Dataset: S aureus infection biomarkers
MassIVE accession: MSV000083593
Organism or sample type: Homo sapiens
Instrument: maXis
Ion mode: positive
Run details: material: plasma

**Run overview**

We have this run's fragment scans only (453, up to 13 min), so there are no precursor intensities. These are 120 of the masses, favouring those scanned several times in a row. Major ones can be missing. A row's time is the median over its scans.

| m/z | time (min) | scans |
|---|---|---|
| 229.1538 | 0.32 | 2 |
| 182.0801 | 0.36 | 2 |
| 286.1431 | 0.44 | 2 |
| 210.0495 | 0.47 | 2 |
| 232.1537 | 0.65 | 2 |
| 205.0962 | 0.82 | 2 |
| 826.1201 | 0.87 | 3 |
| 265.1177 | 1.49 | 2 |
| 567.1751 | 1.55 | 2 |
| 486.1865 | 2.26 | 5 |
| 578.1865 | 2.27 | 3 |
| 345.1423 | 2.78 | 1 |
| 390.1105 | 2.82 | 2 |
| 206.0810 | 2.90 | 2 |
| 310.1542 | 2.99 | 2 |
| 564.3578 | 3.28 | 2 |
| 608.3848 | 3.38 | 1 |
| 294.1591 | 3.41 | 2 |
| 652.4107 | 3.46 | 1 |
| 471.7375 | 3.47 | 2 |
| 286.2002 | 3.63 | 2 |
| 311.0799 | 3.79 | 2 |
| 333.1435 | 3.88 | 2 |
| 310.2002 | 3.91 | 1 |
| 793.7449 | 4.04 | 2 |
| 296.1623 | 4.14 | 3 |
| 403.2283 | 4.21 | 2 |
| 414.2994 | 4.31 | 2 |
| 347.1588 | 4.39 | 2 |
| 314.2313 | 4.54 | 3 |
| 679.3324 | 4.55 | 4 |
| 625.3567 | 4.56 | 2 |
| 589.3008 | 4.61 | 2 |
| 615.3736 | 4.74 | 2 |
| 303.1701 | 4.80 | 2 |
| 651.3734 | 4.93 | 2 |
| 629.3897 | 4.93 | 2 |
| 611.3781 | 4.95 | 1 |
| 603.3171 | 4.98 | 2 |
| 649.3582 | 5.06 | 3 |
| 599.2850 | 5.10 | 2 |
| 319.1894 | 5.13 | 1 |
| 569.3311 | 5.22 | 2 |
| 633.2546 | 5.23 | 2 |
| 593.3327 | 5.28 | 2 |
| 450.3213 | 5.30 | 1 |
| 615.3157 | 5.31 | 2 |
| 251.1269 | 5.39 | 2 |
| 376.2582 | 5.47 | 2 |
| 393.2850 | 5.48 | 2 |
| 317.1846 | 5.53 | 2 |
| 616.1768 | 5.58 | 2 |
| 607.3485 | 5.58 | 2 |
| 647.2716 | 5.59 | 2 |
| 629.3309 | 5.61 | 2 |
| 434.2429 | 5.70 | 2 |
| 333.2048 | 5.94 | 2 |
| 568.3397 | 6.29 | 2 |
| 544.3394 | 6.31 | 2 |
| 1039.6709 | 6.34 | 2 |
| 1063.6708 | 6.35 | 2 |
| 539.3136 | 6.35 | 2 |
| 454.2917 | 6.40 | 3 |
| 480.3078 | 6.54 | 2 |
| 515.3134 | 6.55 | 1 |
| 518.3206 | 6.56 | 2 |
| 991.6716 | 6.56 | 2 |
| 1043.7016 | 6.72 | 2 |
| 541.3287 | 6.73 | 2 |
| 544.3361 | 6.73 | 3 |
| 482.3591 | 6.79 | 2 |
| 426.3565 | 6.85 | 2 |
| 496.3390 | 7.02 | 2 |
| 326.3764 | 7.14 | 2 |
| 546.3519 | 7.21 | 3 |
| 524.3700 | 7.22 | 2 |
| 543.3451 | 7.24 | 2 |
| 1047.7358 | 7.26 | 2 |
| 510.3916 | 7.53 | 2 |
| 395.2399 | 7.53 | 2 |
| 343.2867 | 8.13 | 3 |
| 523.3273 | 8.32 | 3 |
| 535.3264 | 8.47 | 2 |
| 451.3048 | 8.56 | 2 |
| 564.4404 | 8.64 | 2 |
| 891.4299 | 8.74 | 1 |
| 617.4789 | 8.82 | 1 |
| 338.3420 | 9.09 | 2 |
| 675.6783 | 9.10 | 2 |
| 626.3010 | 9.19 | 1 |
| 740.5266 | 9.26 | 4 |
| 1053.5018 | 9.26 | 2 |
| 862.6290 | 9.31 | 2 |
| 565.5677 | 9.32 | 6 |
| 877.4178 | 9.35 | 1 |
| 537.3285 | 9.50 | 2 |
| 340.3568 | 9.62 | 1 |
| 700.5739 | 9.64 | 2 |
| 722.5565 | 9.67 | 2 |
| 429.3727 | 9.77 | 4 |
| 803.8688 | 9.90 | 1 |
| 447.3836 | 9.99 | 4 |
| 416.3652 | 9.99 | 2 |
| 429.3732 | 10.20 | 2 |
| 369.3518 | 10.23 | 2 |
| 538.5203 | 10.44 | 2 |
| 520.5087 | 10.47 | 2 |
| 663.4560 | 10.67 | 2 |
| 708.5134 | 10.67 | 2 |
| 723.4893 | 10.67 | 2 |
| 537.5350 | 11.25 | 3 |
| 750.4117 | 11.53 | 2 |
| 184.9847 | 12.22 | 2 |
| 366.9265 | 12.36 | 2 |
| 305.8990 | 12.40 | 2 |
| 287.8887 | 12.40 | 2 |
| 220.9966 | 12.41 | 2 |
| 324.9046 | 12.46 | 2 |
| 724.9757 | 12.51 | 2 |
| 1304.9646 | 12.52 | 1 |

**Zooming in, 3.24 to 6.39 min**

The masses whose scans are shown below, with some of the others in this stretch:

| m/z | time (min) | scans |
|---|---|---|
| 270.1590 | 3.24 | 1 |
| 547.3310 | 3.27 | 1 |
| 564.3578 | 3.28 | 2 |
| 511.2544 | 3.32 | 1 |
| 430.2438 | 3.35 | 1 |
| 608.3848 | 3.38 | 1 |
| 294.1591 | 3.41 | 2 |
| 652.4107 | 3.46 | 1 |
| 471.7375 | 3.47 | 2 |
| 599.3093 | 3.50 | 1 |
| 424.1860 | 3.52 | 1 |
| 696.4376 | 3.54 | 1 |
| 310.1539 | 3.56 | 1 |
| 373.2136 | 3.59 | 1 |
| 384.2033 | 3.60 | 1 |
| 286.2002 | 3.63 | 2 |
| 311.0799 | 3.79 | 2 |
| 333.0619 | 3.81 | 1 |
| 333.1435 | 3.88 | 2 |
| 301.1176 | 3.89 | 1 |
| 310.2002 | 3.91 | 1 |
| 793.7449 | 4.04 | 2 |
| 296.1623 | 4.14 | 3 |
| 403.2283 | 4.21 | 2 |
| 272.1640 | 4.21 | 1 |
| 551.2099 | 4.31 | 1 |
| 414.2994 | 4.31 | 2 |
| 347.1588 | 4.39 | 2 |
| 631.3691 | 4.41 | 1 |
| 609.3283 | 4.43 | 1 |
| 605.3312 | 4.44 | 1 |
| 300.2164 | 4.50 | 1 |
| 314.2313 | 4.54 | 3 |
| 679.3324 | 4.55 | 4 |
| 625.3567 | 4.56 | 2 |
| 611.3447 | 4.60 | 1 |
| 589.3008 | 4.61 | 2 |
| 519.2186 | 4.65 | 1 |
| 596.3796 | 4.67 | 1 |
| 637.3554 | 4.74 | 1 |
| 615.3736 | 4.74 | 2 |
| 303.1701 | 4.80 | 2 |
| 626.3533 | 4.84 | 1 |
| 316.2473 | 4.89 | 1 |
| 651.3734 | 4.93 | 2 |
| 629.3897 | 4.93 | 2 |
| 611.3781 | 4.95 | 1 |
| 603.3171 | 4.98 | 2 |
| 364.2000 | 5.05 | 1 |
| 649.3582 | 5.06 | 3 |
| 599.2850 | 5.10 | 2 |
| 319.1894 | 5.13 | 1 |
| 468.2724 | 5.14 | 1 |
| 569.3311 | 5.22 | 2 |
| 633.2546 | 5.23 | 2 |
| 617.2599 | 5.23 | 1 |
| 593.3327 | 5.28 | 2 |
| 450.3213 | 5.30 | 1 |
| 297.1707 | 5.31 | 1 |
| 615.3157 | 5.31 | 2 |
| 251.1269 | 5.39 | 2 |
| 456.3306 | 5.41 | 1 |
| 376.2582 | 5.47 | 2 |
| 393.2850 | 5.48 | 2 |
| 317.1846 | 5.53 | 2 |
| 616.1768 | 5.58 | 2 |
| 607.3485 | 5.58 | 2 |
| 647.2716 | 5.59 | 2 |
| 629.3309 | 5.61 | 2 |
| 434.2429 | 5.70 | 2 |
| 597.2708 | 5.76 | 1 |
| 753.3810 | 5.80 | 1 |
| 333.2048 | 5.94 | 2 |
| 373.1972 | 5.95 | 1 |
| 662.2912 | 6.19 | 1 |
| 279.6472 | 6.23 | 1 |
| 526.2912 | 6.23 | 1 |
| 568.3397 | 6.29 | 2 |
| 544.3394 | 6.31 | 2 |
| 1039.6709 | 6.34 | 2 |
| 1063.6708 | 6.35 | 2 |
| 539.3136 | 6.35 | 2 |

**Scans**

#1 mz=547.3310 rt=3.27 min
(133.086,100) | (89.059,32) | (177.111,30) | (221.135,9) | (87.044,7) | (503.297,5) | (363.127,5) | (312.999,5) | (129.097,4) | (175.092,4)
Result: Tentatively dodecaethylene glycol, OCCOCCOCCOCCOCCOCCOCCOCCOCCOCCOCCOCCO (C24H50O13, [M+H]+).
Annotated peaks:
  177.111 C8H17O4+
  133.086 C6H13O3+
  89.059 C4H9O2+
  87.044 C4H7O2+
Chance of each structure for C24H50O13 [M+H]+:
  0.68 dodecaethylene glycol, OCCOCCOCCOCCOCCOCCOCCOCCOCCOCCOCCOCCO
  0.32 not listed

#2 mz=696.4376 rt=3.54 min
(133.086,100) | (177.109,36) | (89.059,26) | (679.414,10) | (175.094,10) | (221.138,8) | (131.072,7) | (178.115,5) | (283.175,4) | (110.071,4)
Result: [M+NH4]+ of C30H62O16, probably HO-PEG15-OH, OCCOCCOCCOCCOCCOCCOCCOCCOCCOCCOCCOCCOCCOCCOCCO.
Annotated peaks:
  679.414 C30H63O16+ (loss of NH3)
  283.175 C12H27O7+ (*OCCOCCOCCOCCOCCOCCO)
  221.138 C10H21O5+ (*CCOCCOCCOCCOCCO)
  175.094 C8H15O4+
  133.086 C6H13O3+ (*CCOCCOCCO)
  89.059 C4H9O2+ (*CCOCCO)
Chance of each structure for C30H62O16 [M+NH4]+:
  0.84 HO-PEG15-OH, OCCOCCOCCOCCOCCOCCOCCOCCOCCOCCOCCOCCOCCOCCOCCO
  0.16 not listed

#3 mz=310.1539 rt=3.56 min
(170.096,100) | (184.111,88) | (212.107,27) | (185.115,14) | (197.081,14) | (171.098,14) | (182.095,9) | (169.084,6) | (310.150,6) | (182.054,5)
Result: Ion C18H20N3O2+, likely [M+H]+ of C18H19N3O2; structure open.
Annotated peaks:
  310.150 precursor
  212.107 C14H14NO+ (loss of C4H6N2O)
  184.111 C13H14N+
  182.095 C13H12N+
  170.096 C12H12N+
Chance of each structure for C18H19N3O2 [M+H]+:
  0.15 Cn1c2c(c3ccccc31)C(=O)C(Cn1ccnc1CO)CC2 (in silico)
  0.10 Cc1n(CC2CCc3c(c4ccccc4n3C)C2=O)cc[n+]1[O-]
  0.06 CC1=NC=C[N+]1([O-])CC1CCc2c(c3ccccc3n2C)C1=O
  0.69 not listed

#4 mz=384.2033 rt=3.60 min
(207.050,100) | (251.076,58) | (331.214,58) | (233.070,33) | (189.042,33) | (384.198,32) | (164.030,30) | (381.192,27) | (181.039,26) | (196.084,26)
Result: Ion formula probably C23H27N3NaO+. This ion alone may not settle the call.

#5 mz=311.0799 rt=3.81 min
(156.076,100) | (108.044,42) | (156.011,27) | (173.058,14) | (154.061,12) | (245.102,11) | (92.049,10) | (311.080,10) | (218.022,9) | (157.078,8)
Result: [M+H]+ of C12H14N4O4S, probably Sulfadimethoxine, COc1cc(NS(=O)(=O)c2ccc(N)cc2)nc(OC)n1.
Annotated peaks:
  311.080 precursor
  245.102 C12H13N4O2+ (loss of H2O2S)
  218.022 C6H8N3O4S+ (*S(=O)(=O)Nc1cc(OC)nc(OC)n1)
  156.076 C6H10N3O2+ (*Nc1cc(OC)nc(OC)n1)
  156.011 C6H6NO2S+ (*S(=O)(=O)c1ccc(N)cc1)
  154.061 C6H8N3O2+ (*Nc1cc(OC)nc(OC)n1)
  108.044 C6H6NO+
  92.049 C6H6N+ (*c1ccc(N)cc1)
Chance of each structure for C12H14N4O4S [M+H]+:
  0.78 Sulfadimethoxine, COc1cc(NS(=O)(=O)c2ccc(N)cc2)nc(OC)n1
  0.09 sulphamoprine, COc1cc(OC)nc(NS(=O)(=O)c2ccc(N)cc2)n1
  0.05 Sulfadoxine, COc1ncnc(NS(=O)(=O)c2ccc(N)cc2)c1OC
  0.08 not listed

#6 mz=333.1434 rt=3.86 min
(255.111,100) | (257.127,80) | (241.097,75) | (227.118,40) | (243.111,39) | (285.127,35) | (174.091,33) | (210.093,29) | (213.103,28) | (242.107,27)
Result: Ion formula probably C17H21N2O5+. This ion alone may not settle the call.
Annotated peaks:
  257.127 C15H17N2O2+ (loss of C2H4O3)
  255.111 C15H15N2O2+ (loss of C2H6O3)
  243.111 C14H15N2O2+ (loss of C3H6O3)
  241.097 C14H13N2O2+ (loss of C3H8O3)
  227.118 C14H15N2O+
  174.091 C11H12NO+

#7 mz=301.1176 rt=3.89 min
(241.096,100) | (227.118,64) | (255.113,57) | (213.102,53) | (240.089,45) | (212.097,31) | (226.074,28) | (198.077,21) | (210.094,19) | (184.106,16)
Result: Ion C16H17N2O4+, likely [M+H]+ of C16H16N2O4; structure open.
Annotated peaks:
  255.113 C15H15N2O2+ (loss of CH2O2)
  241.096 C14H13N2O2+ (loss of C2H4O2)
  227.118 C14H15N2O+ (loss of C2H2O3)
  213.102 C13H13N2O+ (loss of C3H4O3)

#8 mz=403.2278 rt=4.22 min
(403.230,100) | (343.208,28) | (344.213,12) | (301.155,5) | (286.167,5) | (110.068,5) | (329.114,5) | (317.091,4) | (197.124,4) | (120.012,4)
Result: Ion C18H36NaO8+, likely [M+Na]+ of C18H36O8; structure open. This scan alone may not settle the call.
Annotated peaks:
  403.230 precursor
  343.208 C16H32NaO6+ (loss of C2H4O2)

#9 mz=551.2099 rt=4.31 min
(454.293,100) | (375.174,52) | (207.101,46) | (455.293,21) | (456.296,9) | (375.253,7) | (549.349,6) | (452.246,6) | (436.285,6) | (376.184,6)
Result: Ion formula probably C25H36NaO12+. This scan alone may not settle the call. Some main peaks are unassigned, so the spectrum may be mixed.

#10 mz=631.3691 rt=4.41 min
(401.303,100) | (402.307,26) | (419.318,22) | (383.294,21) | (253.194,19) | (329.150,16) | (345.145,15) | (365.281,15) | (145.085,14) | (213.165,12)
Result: Ion formula probably C32H55O12+.
Annotated peaks:
  401.303 C26H41O3+
  345.145 C23H21O3+
  329.150 C23H21O2+
  253.194 C19H25+
  145.085 C7H13O3+

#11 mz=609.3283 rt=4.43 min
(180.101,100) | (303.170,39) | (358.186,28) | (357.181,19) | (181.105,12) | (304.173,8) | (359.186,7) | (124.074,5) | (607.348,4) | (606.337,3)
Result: Ion C33H45N4O7+, likely [M+H]+ of C33H44N4O7; structure open.
Annotated peaks:
  358.186 C17H28NO7+
  180.101 C10H14NO2+

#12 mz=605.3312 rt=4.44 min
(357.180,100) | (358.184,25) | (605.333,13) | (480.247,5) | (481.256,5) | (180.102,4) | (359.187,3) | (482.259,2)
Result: Ion C34H45N4O6+, likely [M+H]+ of C34H44N4O6; structure open.
Annotated peaks:
  605.333 precursor
  481.256 C29H37O6+
  357.180 C20H25N2O4+
  180.102 C10H14NO2+
Chance of each structure for C34H44N4O6 [M+H]+:
  0.14 C=CC1=C(C)C(Cc2[nH]c(CC3N=C(CC4NC(=O)C(C)C4=CC)C(C)=C3CCC(=O)O)c(CCC(=O)OC)c2C)NC1=O
  0.86 not listed

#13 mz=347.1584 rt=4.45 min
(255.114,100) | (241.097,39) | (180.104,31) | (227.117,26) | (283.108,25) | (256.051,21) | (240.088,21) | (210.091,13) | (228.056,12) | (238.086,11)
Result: Ion formula probably C18H23N2O5+. This scan alone may not settle the call.
Annotated peaks:
  283.108 C16H15N2O3+
  255.114 C15H15N2O2+ (loss of C3H8O3)
  241.097 C14H13N2O2+
  238.086 C15H12NO2+
  227.117 C14H15N2O+
  210.091 C14H12NO+

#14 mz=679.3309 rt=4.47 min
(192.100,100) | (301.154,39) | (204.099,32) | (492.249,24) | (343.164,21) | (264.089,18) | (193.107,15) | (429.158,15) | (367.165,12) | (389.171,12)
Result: Ion formula probably C34H48N4NaO9+. This ion alone may not settle the call.

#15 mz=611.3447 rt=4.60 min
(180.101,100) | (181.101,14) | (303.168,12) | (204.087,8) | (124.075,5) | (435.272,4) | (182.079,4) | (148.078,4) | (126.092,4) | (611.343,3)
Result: Ion C33H47N4O7+, likely [M+H]+ of C33H46N4O7; structure open. Class: Tetrapyrroles and derivatives.
Annotated peaks:
  611.343 precursor
  303.168 C17H23N2O3+
  204.087 C8H14NO5+
  181.101 C14H13+
  180.101 C10H14NO2+
  124.075 C7H10NO+

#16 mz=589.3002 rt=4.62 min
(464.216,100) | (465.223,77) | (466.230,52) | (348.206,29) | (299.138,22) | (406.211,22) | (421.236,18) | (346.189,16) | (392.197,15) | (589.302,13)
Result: Ion C33H41N4O6+, likely [M+H]+ of C33H40N4O6; structure open.
Annotated peaks:
  589.302 precursor
  466.230 C26H32N3O5+
  465.223 C28H33O6+
  406.211 C24H28N3O3+
  348.206 C22H26N3O+
  346.189 C22H24N3O+
  299.138 C17H19N2O3+
Chance of each structure for C33H40N4O6 [M+H]+:
  0.13 CC=C1C(=CC2=NC(=Cc3[nH]c(CC4NC(=O)C(CC)=C4C)c(C)c3CCC(=O)O)C(CCC(=O)O)=C2C)NC(=O)C1C (in silico)
  0.87 not listed

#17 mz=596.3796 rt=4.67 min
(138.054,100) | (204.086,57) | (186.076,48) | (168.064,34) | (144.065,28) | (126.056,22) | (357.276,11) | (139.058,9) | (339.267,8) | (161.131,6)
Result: [M+H]+ of C32H53NO9; a weak lead is CC(=O)NC1C(OC2CC3C4CCC(C(C)CCC(=O)O)C4(C)CCC3C3(C)CCC(O)CC23)OC(CO)C(O)C1O or something close to it.
Annotated peaks:
  357.276 C24H37O2+
  339.267 C24H35O+
  204.086 C8H14NO5+
  186.076 C8H12NO4+
  168.064 C8H10NO3+
  161.131 C12H17+
  144.065 C6H10NO3+
  138.054 C7H8NO2+
  126.056 C6H8NO2+
Chance of each structure for C32H53NO9 [M+H]+:
  0.11 CC(=O)NC1C(OC2CC3C4CCC(C(C)CCC(=O)O)C4(C)CCC3C3(C)CCC(O)CC23)OC(CO)C(O)C1O
  0.08 CC(=O)NC1C(OC2CCC3(C)C(C2)CC(O)C2C3CCC3(C)C(C(C)CCC(=O)O)CCC23)OC(CO)C(O)C1O
  0.05 CC(=O)NC1C(OC2CC3CC(O)CCC3(C)C3CCC4(C)C(C(C)CCC(=O)O)CCC4C23)OC(CO)C(O)C1O
  0.05 CC(=O)NC1C(OC2CCC3(C)C(CCC4C3CC(O)C3(C)C(C(C)CCC(=O)O)CCC43)C2)OC(CO)C(O)C1O
  0.04 CC(=O)NC1C(OC2CCC3(C)C(C2)C(O)CC2C4CCC(C(C)CCC(=O)O)C4(C)CCC23)OC(CO)C(O)C1O
  0.67 not listed

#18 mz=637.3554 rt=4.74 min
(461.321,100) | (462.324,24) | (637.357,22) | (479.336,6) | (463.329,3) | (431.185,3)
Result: Ion formula probably C32H54NaO11+. This scan alone may not settle the call.
Annotated peaks:
  637.357 precursor
  461.321 C26H46NaO5+

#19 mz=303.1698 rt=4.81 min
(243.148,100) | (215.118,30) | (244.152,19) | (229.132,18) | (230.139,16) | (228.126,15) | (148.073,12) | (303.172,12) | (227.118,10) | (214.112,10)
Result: [M+H]+ of C17H22N2O3; a weak lead is CCC1=C(C)C(=O)NC1=Cc1[nH]c(C)c(CCC(=O)O)c1C or something close to it.
Annotated peaks:
  303.172 precursor
  243.148 C15H19N2O+ (loss of C2H4O2)
  229.132 C14H17N2O+ (loss of C3H6O2)
  227.118 C14H15N2O+ (loss of C3H8O2)
  215.118 C13H15N2O+ (loss of C4H8O2)
Chance of each structure for C17H22N2O3 [M+H]+:
  0.20 CCC1=C(C)C(=O)NC1=Cc1[nH]c(C)c(CCC(=O)O)c1C
  0.04 CCC1=C(CC)C(=Cc2[nH]cc(CCC(=O)O)c2C)NC1=O
  0.03 CCC1=C(C)C(=O)NC1=Cc1cc(C)c(CCCC(=O)O)[nH]1
  0.73 not listed

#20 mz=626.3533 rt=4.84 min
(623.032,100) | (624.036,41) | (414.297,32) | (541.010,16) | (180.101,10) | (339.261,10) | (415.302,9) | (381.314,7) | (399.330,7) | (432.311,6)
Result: Ion C32H52NO11+, likely [M+H]+ of C32H51NO11; structure open. Some main peaks are unassigned, so the spectrum may be mixed.

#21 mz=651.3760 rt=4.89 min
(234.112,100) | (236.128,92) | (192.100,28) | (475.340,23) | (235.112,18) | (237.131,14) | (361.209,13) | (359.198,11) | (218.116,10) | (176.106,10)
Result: Ion formula probably C33H56NaO11+. This scan alone may not settle the call.

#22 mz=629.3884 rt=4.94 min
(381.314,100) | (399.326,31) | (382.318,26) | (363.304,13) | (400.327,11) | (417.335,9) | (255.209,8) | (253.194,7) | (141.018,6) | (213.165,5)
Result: Ion C33H57O11+, likely [M+H]+ of C33H56O11; structure open. Some main peaks are unassigned, so the spectrum may be mixed.

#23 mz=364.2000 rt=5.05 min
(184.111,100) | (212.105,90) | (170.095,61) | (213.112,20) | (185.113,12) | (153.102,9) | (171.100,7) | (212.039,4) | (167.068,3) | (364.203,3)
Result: Ion C22H26N3O2+, likely [M+H]+ of C22H25N3O2; structure open.
Annotated peaks:
  364.203 precursor
  212.105 C14H14NO+
  184.111 C13H14N+
  170.095 C12H12N+
  153.102 C8H13N2O+

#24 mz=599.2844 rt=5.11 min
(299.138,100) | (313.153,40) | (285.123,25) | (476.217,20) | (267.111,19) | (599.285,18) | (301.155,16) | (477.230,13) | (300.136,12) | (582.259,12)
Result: Ion C34H39N4O6+, likely [M+H]+ of C34H38N4O6; structure open.
Annotated peaks:
  599.285 precursor
  582.259 C34H36N3O6+ (loss of NH3)
  477.230 C30H29N4O2+
  313.153 C18H21N2O3+
  300.136 C21H18NO+
  299.138 C17H19N2O3+
  285.123 C16H17N2O3+
  267.111 C16H15N2O2+

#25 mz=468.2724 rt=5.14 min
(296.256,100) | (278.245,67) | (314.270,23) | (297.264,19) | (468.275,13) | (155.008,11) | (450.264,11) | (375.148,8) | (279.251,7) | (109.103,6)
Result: Ion formula probably C23H43KNO6+. This ion alone may not settle the call.
Annotated peaks:
  468.275 precursor
  450.264 C23H41KNO5+ (loss of H2O)
  314.270 C18H36NO3+
  296.256 C18H34NO2+
  278.245 C18H32NO+
  155.008 C5H8KO3+

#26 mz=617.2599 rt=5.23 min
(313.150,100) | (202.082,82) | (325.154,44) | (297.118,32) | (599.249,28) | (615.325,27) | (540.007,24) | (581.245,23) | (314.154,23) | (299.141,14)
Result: Ion formula probably C33H37N4O8+. This scan alone may not settle the call.
Annotated peaks:
  599.249 C33H35N4O7+ (loss of H2O)
  325.154 C19H21N2O3+
  297.118 C12H17N4O5+
  202.082 C7H12N3O4+

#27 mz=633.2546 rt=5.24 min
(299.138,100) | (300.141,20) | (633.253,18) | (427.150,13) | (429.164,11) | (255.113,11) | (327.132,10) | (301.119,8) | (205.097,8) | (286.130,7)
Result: Ion formula probably C33H37N4O9+.
Annotated peaks:
  633.253 precursor
  327.132 C18H19N2O4+
  299.138 C17H19N2O3+
  255.113 C15H15N2O2+
  205.097 C11H13N2O2+

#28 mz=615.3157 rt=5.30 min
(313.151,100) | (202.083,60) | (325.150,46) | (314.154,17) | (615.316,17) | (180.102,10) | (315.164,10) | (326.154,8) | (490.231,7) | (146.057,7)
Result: [M+Na]+ of C33H44N4O6, probably Urobilinogen, CCC1=C(C)C(Cc2[nH]c(Cc3[nH]c(CC4NC(=O)C(C)=C4CC)c(C)c3CCC(=O)O)c(CCC(=O)O)c2C)NC1=O.
Annotated peaks:
  615.316 precursor
  180.102 C10H14NO2+
Chance of each structure for C33H44N4O6 [M+Na]+:
  0.72 Urobilinogen, CCC1=C(C)C(Cc2[nH]c(Cc3[nH]c(CC4NC(=O)C(C)=C4CC)c(C)c3CCC(=O)O)c(CCC(=O)O)c2C)NC1=O
  0.08 CCC1=C(C)C(Cc2[nH]c(Cc3[nH]c(CC4NC(=O)C(CC)=C4C)c(C)c3CCC(=O)O)c(CCC(=O)O)c2C)NC1=O
  0.20 not listed

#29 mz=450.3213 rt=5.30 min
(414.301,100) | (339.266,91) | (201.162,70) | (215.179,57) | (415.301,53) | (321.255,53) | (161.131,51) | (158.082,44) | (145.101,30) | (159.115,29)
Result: [M+H]+ of C26H43NO5, probably Glycoursodeoxycholic acid, CC(CCC(=O)NCC(=O)O)C1CCC2C3C(O)CC4CC(O)CCC4(C)C3CCC12C.
Annotated peaks:
  414.301 C26H40NO3+ (loss of 2 H2O)
  339.266 C24H35O+
  321.255 C24H33+
  215.179 C16H23+
  201.162 C15H21+
  161.131 C12H17+
  159.115 C12H15+
  158.082 C7H12NO3+ (*C(C)CCC(=O)NCC(=O)O)
  145.101 C11H13+
Chance of each structure for C26H43NO5 [M+H]+:
  0.81 Glycoursodeoxycholic acid, CC(CCC(=O)NCC(=O)O)C1CCC2C3C(O)CC4CC(O)CCC4(C)C3CCC12C
  0.03 glycodeoxycholic acid, CC(CCC(=O)NCC(=O)O)C1CCC2C3CCC4CC(O)CCC4(C)C3CC(O)C12C
  0.16 not listed

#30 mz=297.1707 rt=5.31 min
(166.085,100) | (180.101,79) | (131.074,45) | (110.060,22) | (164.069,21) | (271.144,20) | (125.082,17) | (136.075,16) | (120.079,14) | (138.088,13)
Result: By mass alone: 110.060 C6H8NO+. No confident formula. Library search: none.

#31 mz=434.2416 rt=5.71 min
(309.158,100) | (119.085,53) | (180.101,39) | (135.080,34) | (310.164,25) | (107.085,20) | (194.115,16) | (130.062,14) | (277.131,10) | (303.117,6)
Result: By mass alone: 107.085 C8H11+. Ranked ion formulas (unconfirmed): C26H32N3O3+ 0.32. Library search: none.

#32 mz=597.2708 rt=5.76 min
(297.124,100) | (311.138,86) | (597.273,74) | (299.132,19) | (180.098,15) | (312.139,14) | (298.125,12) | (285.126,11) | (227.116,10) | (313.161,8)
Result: Ion C34H37N4O6+, likely [M+H]+ of C34H36N4O6; structure open.
Annotated peaks:
  597.273 precursor
  313.161 C16H25O6+
  311.138 C18H19N2O3+
  299.132 C12H19N4O5+
  285.126 C21H17O+
  227.116 C14H15N2O+
Chance of each structure for C34H36N4O6 [M+H]+:
  0.05 C=CC1=C(C)C(C=c2[nH]c(=Cc3[nH]c(C=C4NC(=O)C(C)=C4C=C)c(C)c3CCC(=O)O)c(CCC(=O)OC)c2C)=NC1=O (in silico)
  0.05 C=CC1=C(C)C(C=c2[nH]c(=Cc3[nH]c(C=C4NC(=O)C(C)=C4C=C)c(C)c3CCC(=O)OC)c(CCC(=O)O)c2C)=NC1=O (in silico)
  0.90 not listed

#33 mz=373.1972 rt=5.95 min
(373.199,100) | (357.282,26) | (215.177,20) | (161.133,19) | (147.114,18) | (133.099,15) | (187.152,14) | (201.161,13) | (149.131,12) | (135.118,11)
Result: Ion formula probably C20H30NaO5+.

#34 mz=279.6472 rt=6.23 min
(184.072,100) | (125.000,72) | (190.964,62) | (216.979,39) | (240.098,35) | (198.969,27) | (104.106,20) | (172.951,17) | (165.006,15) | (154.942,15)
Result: No confident formula. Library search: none.

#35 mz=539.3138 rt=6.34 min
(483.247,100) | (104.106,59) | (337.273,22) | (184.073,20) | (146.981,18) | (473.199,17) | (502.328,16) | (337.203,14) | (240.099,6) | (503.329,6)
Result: Ion formula probably C27H48NaO9+. This ion alone may not settle the call. Some main peaks are unassigned, so the spectrum may be mixed.

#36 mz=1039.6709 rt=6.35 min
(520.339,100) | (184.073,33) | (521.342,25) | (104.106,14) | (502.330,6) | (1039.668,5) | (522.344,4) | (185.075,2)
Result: Ion formula probably C52H101N2O14P2+. Some main peaks are unassigned, so the spectrum may be mixed.

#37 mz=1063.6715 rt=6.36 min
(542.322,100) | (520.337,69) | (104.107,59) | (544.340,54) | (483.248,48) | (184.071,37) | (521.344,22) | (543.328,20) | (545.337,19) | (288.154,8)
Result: By mass alone: 104.107 C5H14NO+. Possible markers: 104.107 (choline). No confident formula. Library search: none.

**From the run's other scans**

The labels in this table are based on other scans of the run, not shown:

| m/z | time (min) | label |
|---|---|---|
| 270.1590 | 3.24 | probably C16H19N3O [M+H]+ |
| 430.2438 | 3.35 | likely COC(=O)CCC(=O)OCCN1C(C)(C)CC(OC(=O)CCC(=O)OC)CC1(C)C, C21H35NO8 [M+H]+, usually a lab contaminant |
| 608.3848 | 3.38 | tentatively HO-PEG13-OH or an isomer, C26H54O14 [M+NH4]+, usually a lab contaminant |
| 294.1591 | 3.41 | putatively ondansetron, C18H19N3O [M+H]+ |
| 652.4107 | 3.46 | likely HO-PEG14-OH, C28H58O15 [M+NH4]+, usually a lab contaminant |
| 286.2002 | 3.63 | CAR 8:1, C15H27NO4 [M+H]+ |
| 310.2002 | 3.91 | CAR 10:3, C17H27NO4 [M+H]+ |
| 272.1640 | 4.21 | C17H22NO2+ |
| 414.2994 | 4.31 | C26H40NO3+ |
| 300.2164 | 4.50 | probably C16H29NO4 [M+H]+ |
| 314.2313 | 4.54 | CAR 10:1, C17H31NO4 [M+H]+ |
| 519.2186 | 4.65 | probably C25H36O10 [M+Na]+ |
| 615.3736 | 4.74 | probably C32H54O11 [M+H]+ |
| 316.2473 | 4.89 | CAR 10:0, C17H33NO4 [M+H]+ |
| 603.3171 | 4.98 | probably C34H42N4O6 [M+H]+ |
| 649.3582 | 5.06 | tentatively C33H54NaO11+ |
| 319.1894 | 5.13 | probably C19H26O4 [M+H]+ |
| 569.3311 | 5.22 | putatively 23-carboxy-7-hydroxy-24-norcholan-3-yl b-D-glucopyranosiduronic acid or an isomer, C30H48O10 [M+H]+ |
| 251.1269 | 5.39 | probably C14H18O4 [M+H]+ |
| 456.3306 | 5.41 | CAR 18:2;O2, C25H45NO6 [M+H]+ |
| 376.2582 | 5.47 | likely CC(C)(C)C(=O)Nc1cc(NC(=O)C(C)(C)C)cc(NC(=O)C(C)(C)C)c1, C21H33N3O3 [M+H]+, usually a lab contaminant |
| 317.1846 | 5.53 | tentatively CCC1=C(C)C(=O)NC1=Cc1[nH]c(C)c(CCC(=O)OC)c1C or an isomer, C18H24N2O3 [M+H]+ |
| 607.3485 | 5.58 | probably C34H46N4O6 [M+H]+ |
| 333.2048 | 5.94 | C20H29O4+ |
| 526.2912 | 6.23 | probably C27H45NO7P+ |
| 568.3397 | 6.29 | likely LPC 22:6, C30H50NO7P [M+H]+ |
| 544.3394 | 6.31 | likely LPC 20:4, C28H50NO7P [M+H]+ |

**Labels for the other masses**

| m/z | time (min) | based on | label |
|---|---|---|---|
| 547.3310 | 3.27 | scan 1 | tentatively dodecaethylene glycol, C24H50O13 [M+H]+, usually a lab contaminant |
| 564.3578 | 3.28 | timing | probably [M+NH4]+ of the molecule that gives 547.3310 (tentatively dodecaethylene glycol), usually a lab contaminant |
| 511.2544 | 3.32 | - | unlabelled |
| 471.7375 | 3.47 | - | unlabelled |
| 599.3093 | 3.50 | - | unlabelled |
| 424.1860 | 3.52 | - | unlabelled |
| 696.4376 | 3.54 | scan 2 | likely HO-PEG15-OH, C30H62O16 [M+NH4]+, usually a lab contaminant |
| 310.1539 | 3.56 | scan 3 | probably C18H19N3O2 [M+H]+ |
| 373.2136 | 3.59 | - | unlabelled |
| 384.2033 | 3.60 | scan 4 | tentatively C23H27N3NaO+ |
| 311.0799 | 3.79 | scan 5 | likely Sulfadimethoxine, C12H14N4O4S [M+H]+, often an added standard |
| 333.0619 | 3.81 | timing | probably [M+Na]+ of the molecule that gives 311.0799 (likely Sulfadimethoxine), often an added standard |
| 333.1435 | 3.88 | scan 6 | tentatively C17H21N2O5+ |
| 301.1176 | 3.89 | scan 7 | probably C16H16N2O4 [M+H]+ |
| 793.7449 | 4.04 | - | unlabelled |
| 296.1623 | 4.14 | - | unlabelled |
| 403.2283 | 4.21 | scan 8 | probably C18H36O8 [M+Na]+ |
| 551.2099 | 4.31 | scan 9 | tentatively C25H36NaO12+ (the spectrum may be mixed) |
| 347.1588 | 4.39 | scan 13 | tentatively C18H23N2O5+ |
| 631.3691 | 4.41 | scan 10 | tentatively C32H55O12+ |
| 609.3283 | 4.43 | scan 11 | probably C33H44N4O7 [M+H]+ |
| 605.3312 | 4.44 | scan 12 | probably C34H44N4O6 [M+H]+ |
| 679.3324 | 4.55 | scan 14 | tentatively C34H48N4NaO9+ |
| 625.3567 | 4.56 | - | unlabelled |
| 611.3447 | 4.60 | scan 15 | probably C33H46N4O7 [M+H]+ |
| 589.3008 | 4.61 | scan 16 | probably C33H40N4O6 [M+H]+ |
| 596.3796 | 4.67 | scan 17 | tentatively CC(=O)NC1C(OC2CC3C4CCC(C(C)CCC(=O)O)C4(C)CCC3C3(C)CCC(O)CC23)OC(CO)C(O)C1O or an isomer, C32H53NO9 [M+H]+ |
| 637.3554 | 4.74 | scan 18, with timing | probably [M+Na]+ of the molecule that gives 615.3736 (C32H54O11) |
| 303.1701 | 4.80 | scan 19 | tentatively CCC1=C(C)C(=O)NC1=Cc1[nH]c(C)c(CCC(=O)O)c1C or an isomer, C17H22N2O3 [M+H]+ |
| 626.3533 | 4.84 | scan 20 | probably C32H51NO11 [M+H]+ (the spectrum may be mixed) |
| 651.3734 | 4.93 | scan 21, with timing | probably [M+Na]+ of the molecule that gives 629.3897 (C33H56O11) |
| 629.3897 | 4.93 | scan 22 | probably C33H56O11 [M+H]+ (the spectrum may be mixed) |
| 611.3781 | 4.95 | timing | probably [M+H-H2O]+ of the molecule that gives 629.3897 (C33H56O11) |
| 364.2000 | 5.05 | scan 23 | probably C22H25N3O2 [M+H]+ |
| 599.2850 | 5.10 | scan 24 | probably C34H38N4O6 [M+H]+ |
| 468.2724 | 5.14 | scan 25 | tentatively C23H43KNO6+ |
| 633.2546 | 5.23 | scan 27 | tentatively C33H37N4O9+ |
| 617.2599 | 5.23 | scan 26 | tentatively C33H37N4O8+ |
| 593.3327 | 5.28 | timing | probably [M+H]+ of the molecule that gives 615.3157 (likely Urobilinogen) |
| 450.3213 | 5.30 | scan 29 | likely Glycoursodeoxycholic acid, C26H43NO5 [M+H]+ |
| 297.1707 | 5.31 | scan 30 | unlabelled |
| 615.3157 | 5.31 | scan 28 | likely Urobilinogen, C33H44N4O6 [M+Na]+ |
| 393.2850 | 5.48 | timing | probably [M+NH4]+ of the molecule that gives 376.2582 (C21H33N3O3), usually a lab contaminant |
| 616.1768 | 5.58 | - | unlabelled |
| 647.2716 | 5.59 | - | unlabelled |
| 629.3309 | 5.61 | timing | probably [M+Na]+ of the molecule that gives 607.3485 (C34H46N4O6) |
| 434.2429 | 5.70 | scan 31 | unlabelled |
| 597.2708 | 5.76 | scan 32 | probably C34H36N4O6 [M+H]+ |
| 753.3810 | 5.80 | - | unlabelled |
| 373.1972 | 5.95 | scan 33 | tentatively C20H30NaO5+ |
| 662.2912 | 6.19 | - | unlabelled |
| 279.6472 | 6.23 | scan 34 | unlabelled |
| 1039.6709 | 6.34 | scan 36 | tentatively C52H101N2O14P2+ (the spectrum may be mixed) |
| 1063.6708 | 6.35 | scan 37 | unlabelled |
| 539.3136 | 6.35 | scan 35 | tentatively C27H48NaO9+ (the spectrum may be mixed) |

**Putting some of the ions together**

- At 3.27 min, 2 masses probably come from one molecule, tentatively dodecaethylene glycol (C24H50O13), usually a lab contaminant: 547.3310 [M+H]+ and 564.3578 [M+NH4]+.
- At 3.79 min, 2 masses probably come from one molecule, likely Sulfadimethoxine (C12H14N4O4S), often an added standard: 311.0799 [M+H]+ and 333.0619 [M+Na]+.
- At 4.74 min, 2 masses probably come from one molecule, C32H54O11: 615.3736 [M+H]+ and 637.3554 [M+Na]+.
- At 4.93 min, 3 masses probably come from one molecule, C33H56O11: 629.3897 [M+H]+, 651.3734 [M+Na]+ and 611.3781 [M+H-H2O]+.
- At 5.31 min, 2 masses probably come from one molecule, likely Urobilinogen (C33H44N4O6): 615.3157 [M+Na]+ and 593.3327 [M+H]+.
- At 5.47 min, 2 masses probably come from one molecule, likely CC(C)(C)C(=O)Nc1cc(NC(=O)C(C)(C)C)cc(NC(=O)C(C)(C)C)c1 (C21H33N3O3), usually a lab contaminant: 376.2582 [M+H]+ and 393.2850 [M+NH4]+.
- At 5.58 min, 2 masses probably come from one molecule, C34H46N4O6: 607.3485 [M+H]+ and 629.3309 [M+Na]+.